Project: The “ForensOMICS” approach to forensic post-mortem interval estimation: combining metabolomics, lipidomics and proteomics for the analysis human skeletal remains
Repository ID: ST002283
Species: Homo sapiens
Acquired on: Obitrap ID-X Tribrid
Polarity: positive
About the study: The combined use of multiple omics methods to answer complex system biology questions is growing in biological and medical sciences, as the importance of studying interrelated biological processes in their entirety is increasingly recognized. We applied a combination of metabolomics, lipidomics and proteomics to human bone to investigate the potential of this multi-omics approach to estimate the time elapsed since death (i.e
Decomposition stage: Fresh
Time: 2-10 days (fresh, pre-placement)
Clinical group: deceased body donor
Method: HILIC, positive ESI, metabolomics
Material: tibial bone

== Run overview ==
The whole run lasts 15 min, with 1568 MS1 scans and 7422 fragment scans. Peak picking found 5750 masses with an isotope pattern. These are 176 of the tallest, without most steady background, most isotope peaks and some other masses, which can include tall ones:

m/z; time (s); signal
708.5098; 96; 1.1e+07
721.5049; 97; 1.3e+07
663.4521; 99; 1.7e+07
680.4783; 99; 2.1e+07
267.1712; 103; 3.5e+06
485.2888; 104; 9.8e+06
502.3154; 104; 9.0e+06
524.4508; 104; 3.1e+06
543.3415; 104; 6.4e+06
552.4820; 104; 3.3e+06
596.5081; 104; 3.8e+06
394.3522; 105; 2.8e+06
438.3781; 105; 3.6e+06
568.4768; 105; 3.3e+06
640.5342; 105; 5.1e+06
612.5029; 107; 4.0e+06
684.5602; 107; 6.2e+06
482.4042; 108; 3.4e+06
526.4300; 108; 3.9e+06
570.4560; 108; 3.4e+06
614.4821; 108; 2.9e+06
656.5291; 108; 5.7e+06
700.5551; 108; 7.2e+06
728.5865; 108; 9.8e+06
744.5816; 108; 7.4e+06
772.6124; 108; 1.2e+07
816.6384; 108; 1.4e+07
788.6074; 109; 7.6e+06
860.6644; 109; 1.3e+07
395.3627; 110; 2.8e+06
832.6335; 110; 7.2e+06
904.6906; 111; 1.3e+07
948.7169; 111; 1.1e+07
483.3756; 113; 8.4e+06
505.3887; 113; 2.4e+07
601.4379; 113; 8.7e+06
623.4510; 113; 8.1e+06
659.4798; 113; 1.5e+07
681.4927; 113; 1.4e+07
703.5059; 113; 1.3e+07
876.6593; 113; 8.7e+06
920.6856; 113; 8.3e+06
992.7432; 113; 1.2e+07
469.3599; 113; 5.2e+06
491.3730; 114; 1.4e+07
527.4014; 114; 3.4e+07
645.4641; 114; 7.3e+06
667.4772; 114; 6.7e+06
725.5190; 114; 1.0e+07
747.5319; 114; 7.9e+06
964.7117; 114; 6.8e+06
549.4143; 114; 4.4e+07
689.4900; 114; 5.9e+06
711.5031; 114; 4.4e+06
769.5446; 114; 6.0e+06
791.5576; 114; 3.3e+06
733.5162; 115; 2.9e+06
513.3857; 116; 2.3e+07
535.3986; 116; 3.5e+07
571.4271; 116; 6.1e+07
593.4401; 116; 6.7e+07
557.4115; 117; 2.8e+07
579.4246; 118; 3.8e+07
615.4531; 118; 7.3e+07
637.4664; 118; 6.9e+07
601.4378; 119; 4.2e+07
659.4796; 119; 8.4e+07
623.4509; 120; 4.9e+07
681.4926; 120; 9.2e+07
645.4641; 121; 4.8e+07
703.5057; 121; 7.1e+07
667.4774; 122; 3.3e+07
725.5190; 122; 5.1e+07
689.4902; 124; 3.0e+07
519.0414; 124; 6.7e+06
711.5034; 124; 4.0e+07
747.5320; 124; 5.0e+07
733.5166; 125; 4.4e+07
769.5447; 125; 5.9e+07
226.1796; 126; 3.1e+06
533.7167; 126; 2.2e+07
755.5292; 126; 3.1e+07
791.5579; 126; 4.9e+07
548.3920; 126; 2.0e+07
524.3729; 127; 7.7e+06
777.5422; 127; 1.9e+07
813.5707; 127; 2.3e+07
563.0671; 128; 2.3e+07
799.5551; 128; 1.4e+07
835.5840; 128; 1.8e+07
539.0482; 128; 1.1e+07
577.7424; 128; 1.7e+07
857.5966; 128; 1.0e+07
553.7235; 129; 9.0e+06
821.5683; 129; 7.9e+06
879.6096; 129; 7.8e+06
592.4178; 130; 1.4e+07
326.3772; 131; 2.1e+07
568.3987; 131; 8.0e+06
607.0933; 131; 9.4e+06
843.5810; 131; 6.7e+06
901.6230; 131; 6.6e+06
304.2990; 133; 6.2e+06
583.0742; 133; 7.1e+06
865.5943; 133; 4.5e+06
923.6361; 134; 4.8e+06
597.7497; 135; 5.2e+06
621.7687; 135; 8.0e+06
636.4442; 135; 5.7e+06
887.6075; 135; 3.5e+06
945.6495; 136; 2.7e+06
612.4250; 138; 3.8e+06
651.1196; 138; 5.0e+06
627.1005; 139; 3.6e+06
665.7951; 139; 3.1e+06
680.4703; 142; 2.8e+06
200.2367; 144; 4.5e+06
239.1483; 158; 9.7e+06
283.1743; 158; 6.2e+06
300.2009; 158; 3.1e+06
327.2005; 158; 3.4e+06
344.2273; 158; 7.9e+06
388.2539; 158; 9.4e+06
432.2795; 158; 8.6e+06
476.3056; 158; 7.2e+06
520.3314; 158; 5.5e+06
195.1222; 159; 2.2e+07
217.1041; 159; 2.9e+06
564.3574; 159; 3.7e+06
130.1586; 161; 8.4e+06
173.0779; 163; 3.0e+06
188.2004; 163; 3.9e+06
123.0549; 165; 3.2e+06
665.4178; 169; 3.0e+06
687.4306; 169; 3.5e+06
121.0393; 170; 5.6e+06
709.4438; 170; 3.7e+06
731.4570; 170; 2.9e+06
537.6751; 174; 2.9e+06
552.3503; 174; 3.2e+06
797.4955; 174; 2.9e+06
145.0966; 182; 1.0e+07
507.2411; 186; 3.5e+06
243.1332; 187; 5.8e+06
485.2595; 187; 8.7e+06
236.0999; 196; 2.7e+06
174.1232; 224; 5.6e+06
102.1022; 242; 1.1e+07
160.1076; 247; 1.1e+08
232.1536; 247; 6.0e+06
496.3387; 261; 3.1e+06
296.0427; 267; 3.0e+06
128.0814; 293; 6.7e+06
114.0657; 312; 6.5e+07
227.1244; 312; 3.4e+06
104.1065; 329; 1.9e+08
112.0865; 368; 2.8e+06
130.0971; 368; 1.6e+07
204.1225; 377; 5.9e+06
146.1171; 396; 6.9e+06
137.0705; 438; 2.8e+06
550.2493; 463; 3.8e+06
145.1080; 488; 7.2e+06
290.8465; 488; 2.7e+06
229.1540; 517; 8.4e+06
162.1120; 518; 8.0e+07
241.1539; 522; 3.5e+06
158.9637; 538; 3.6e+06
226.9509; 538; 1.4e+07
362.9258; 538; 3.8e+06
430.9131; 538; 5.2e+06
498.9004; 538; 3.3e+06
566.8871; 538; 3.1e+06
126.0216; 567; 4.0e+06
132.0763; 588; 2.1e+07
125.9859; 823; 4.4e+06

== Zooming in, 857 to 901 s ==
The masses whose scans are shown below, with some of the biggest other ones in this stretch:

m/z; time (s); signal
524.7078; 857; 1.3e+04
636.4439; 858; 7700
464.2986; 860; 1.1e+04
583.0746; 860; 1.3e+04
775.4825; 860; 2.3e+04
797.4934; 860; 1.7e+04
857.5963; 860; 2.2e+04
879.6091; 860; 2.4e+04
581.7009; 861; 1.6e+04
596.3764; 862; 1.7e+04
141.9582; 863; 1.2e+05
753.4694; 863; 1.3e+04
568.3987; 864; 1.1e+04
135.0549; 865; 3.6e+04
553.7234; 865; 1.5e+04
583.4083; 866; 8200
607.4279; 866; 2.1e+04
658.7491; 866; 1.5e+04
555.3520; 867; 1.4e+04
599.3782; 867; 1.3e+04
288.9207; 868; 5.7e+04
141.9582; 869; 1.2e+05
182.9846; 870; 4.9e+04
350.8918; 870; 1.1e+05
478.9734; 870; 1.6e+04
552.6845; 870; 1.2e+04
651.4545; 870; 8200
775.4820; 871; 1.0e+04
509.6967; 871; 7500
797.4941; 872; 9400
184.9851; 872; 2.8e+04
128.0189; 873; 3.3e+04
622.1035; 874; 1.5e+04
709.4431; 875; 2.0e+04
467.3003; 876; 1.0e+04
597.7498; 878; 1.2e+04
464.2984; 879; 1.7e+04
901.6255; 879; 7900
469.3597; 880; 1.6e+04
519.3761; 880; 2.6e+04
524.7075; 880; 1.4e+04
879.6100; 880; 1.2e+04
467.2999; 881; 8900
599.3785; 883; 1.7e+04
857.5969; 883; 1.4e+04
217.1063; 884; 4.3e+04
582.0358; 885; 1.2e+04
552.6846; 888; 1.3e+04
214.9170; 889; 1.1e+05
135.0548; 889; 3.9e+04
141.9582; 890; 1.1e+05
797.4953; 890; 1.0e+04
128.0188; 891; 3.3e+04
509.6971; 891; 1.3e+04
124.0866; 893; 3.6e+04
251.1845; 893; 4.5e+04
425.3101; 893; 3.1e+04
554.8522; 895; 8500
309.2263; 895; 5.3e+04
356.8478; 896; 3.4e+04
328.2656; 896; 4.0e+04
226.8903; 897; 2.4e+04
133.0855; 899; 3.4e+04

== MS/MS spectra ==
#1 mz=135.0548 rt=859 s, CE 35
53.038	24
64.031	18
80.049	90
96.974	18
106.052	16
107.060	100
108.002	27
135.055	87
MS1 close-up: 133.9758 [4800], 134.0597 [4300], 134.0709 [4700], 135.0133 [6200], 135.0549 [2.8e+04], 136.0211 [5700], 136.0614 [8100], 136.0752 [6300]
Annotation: Ion formula C7H7N2O+; adduct and structure open.
Peak formulas, by exact mass:
  m/z 53.038 C4H5+ (C3H2N2O lost)
  m/z 64.031 C5H4+•
  m/z 80.049 C5H6N+ (C2HNO lost)
  m/z 106.052 C6H6N2+•
  m/z 107.060 C6H7N2+ (CO lost)
  m/z 135.055 C7H7N2O+ (precursor)

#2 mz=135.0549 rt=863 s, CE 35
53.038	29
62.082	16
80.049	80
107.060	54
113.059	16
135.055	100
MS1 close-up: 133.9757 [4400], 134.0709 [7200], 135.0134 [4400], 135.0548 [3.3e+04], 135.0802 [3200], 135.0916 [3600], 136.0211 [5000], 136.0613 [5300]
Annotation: Ion formula C7H7N2O+; adduct and structure open.
Peak formulas, by exact mass:
  m/z 53.038 C4H5+ (C3H2N2O lost)
  m/z 80.049 C5H6N+ (C2HNO lost)
  m/z 107.060 C6H7N2+ (CO lost)
  m/z 135.055 C7H7N2O+ (precursor)
Possible structures (probability):
  3,5-diaminobenzoic acid, Nc1cc(N)cc(C(=O)O)c1 as [M+H-H2O]+ (0.06)
  5,6-dihydropyrrolo[2,3-c]pyridin-7-one, O=C1NCC=C2C=CN=C12 as [M+H]+ (0.03)
  4-(1H-imidazol-5-yl)but-3-ynal, O=CCC#Cc1cnc[nH]1 as [M+H]+ (0.03)
  something else (0.88)

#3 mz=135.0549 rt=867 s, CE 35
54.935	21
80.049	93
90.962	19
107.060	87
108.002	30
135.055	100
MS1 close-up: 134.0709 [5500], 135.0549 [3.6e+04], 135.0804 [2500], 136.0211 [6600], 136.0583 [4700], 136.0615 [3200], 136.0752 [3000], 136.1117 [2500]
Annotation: Ion formula C7H7N2O+; adduct and structure open.
Peak formulas, by exact mass:
  m/z 80.049 C5H6N+ (C2HNO lost)
  m/z 107.060 C6H7N2+ (CO lost)
  m/z 135.055 C7H7N2O+ (precursor)
Possible structures for C7H6N2O [M+H]+ (probability):
  3-(1-methylimidazol-4-yl)prop-2-ynal, Cn1cnc(C#CC=O)c1 (0.14)
  1,2-dihydropyrrolo[2,3-c]pyridin-3-one, O=C1CNc2cnccc21 (0.09)
  3-(5-methyl-1H-imidazol-4-yl)prop-2-ynal, Cc1[nH]cnc1C#CC=O (0.05)
  something else (0.72)

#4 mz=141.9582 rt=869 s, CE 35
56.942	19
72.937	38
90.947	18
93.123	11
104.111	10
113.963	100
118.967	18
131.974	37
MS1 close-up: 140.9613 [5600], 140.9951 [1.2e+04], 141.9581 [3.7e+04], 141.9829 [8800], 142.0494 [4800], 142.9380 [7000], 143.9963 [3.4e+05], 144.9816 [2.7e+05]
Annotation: Reads as inorganic or metal-containing ion.

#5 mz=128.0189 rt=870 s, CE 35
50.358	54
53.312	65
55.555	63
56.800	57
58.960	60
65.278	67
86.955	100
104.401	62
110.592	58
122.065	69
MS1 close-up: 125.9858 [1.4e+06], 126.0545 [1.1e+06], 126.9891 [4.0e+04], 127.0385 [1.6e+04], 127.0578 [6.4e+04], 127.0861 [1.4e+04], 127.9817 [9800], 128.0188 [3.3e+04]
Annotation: Reads as inorganic or metal-containing ion. A better scan would help confirm this.

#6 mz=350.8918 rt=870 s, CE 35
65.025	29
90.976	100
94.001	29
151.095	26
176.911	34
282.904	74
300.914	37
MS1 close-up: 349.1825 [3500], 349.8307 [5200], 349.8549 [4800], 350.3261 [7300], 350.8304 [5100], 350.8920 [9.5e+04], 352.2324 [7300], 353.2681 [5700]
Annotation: Reads as inorganic or metal-containing ion.

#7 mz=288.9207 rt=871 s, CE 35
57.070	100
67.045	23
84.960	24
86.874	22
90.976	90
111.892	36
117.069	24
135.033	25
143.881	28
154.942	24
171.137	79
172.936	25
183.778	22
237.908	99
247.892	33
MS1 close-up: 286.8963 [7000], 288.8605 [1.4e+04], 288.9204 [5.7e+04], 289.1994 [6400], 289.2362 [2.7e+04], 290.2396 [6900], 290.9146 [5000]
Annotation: Reads as inorganic or metal-containing ion.

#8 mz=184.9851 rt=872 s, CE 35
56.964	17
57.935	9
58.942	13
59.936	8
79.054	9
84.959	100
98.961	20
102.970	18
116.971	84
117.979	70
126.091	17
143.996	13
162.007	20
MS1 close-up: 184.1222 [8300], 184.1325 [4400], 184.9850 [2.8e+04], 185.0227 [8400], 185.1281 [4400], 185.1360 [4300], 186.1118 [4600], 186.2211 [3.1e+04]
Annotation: Reads as inorganic or metal-containing ion.

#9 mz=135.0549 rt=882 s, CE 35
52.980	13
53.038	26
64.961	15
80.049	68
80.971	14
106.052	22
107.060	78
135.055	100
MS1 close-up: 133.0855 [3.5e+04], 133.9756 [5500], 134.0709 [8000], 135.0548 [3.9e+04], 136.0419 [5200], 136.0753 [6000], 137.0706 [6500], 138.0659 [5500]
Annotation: Ion formula C7H7N2O+; adduct and structure open.
Peak formulas, by exact mass:
  m/z 53.038 C4H5+ (C3H2N2O lost)
  m/z 80.049 C5H6N+ (C2HNO lost)
  m/z 106.052 C6H6N2+•
  m/z 107.060 C6H7N2+ (CO lost)
  m/z 135.055 C7H7N2O+ (precursor)

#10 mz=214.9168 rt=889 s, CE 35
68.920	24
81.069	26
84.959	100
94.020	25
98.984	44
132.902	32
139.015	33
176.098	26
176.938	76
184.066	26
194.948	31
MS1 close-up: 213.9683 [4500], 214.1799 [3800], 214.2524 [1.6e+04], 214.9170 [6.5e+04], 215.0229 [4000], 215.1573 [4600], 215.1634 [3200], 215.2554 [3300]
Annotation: Reads as inorganic or metal-containing ion.

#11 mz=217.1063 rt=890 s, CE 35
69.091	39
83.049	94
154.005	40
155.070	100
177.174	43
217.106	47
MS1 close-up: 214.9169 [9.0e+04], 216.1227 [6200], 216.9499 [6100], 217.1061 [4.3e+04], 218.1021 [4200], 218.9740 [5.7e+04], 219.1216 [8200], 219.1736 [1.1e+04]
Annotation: Likely formula C10H16O5 ([M+H]+, ion C10H17O5+). A better scan would help confirm this.
Peak formulas, by exact mass:
  m/z 83.049 C5H7O+
  m/z 155.070 C8H11O3+ (C2H6O2 lost)
  m/z 217.106 C10H17O5+ (precursor)

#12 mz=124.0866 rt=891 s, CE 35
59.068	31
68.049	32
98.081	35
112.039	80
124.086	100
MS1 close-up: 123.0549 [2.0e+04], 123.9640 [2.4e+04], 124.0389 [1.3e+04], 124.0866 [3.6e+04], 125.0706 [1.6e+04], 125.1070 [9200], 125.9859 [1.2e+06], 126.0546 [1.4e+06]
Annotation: Ion formula C6H10N3+; adduct and structure open. A better scan would help confirm this. The spectrum may be mixed.

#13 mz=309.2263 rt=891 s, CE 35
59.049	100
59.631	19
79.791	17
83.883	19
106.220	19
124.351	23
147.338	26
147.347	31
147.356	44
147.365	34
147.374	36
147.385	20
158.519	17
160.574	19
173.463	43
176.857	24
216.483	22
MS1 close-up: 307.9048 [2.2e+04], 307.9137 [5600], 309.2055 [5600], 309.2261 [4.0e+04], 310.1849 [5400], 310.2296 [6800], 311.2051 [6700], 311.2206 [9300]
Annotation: [M+H]+ of C15H32O6; best candidate, uncertain: PPG (5), CC(O)COC(C)COC(C)COC(C)COC(C)CO. Much of the strong signal is not assigned to this ion.

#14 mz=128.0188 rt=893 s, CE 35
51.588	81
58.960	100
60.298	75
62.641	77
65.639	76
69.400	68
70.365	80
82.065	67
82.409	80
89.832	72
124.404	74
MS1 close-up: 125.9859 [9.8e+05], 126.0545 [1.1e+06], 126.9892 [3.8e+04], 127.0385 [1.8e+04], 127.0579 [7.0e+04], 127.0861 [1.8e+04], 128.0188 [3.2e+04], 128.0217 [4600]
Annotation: Reads as inorganic or metal-containing ion. A better scan would help confirm this. The spectrum may be mixed.

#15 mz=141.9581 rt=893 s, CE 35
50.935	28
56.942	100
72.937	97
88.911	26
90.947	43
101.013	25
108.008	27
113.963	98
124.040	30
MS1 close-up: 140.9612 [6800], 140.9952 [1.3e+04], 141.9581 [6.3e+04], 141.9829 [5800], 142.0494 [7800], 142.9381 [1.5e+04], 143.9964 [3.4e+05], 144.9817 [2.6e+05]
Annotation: Reads as inorganic or metal-containing ion.

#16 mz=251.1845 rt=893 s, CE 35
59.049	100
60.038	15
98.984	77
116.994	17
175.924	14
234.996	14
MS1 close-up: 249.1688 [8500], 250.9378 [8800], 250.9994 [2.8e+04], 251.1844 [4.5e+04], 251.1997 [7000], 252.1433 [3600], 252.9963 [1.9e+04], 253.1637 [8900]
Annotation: Likely formula C12H26O5 ([M+H]+, ion C12H27O5+). Much of the strong signal is not assigned to this ion.

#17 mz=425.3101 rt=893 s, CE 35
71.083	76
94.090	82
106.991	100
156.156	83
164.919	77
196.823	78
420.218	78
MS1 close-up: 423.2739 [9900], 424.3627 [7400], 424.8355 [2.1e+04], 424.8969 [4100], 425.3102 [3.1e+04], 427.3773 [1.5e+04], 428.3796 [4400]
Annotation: Ion formula probably C21H45O8+. A better scan would help confirm this. Much of the strong signal is not assigned to this ion.

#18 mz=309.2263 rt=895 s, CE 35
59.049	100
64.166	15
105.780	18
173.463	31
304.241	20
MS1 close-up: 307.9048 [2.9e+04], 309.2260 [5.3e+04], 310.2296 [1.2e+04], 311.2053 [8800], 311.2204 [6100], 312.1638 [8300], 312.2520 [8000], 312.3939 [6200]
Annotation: [M+H]+ of C15H32O6; best candidate, uncertain: PPG (5), CC(O)COC(C)COC(C)COC(C)COC(C)CO. A better scan would help confirm this.
Peak formulas, by exact mass:
  m/z 59.049 C3H7O+
Possible structures for C15H32O6 [M+H]+ (probability):
  PPG (5), CC(O)COC(C)COC(C)COC(C)COC(C)CO (0.55)
  CC(O)COCC(C)OC(C)COCC(C)OC(C)CO (0.04)
  CC(O)COCC(C)OC(C)(C)OC(C)COCC(C)O (0.03)
  CC(O)COC(C)COCC(C)OCC(C)OCC(C)O (0.03)
  something else (0.35)

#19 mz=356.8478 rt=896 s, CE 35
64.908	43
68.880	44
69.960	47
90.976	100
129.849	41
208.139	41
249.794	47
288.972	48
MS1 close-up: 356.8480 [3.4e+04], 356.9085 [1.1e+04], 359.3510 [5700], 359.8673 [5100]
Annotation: Reads as inorganic or metal-containing ion.

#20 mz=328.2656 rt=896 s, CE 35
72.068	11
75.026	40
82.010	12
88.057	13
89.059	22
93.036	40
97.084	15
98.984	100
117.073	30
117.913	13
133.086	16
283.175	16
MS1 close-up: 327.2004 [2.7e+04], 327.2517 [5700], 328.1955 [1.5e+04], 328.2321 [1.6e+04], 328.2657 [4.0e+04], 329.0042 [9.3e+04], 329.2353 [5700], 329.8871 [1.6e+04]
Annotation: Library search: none. No confident formula. The spectrum may be mixed.

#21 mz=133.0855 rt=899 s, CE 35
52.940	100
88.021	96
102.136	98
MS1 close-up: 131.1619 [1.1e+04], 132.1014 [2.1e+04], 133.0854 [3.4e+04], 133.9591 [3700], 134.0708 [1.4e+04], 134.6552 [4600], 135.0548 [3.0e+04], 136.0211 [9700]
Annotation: Likely formula C6H12O3 ([M+H]+, ion C6H13O3+). Much of the strong signal is not assigned to this ion.

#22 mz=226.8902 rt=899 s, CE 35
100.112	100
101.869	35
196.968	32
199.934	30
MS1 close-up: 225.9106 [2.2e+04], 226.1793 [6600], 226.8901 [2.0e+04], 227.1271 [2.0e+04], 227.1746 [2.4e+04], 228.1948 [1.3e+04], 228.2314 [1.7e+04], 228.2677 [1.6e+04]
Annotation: Reads as inorganic or metal-containing ion. The spectrum may be mixed.

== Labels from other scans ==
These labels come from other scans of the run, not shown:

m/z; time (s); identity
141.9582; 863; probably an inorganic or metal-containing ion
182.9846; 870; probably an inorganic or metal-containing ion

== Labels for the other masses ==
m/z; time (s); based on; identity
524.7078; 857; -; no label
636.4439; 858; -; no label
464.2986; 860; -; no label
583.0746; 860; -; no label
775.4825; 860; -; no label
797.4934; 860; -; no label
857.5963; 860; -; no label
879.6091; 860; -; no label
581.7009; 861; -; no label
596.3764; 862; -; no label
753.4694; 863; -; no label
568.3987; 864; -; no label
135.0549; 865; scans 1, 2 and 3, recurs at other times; C7H7N2O+ (perhaps background, or a peak's tail)
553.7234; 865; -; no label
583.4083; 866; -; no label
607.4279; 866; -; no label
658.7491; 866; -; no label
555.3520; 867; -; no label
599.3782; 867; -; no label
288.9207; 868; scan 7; probably an inorganic or metal-containing ion
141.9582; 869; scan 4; probably an inorganic or metal-containing ion
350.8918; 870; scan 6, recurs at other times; probably an inorganic or metal-containing ion (perhaps background, or a peak's tail)
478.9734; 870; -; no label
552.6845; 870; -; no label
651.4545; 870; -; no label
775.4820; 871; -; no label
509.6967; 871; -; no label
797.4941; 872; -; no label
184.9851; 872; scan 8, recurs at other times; probably an inorganic or metal-containing ion (perhaps background, or a peak's tail)
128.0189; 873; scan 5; probably an inorganic or metal-containing ion
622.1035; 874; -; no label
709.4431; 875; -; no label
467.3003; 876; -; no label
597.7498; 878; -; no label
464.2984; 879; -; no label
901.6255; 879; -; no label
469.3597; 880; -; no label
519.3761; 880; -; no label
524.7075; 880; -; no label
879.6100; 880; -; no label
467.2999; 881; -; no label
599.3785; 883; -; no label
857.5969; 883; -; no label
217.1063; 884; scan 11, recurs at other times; probably C10H16O5 [M+H]+ (perhaps background, or a peak's tail)
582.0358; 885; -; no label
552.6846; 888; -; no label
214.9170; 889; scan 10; probably an inorganic or metal-containing ion
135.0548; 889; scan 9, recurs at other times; C7H7N2O+ (perhaps background, or a peak's tail)
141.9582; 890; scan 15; probably an inorganic or metal-containing ion
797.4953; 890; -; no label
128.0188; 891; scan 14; probably an inorganic or metal-containing ion
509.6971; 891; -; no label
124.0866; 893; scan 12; probably C6H10N3+ (the spectrum may be mixed)
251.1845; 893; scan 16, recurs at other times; probably C12H26O5 [M+H]+ (the spectrum may be mixed) (perhaps background, or a peak's tail)
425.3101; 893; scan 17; tentatively C21H45O8+ (the spectrum may be mixed)
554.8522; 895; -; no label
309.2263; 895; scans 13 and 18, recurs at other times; tentatively PPG (5), C15H32O6 [M+H]+ (the spectrum may be mixed), usually a lab contaminant (perhaps background, or a peak's tail)
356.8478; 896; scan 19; probably an inorganic or metal-containing ion
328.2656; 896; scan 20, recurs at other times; no label (perhaps background, or a peak's tail)
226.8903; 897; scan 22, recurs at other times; probably an inorganic or metal-containing ion (perhaps background, or a peak's tail)
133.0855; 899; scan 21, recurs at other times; probably C6H12O3 [M+H]+ (the spectrum may be mixed) (perhaps background, or a peak's tail)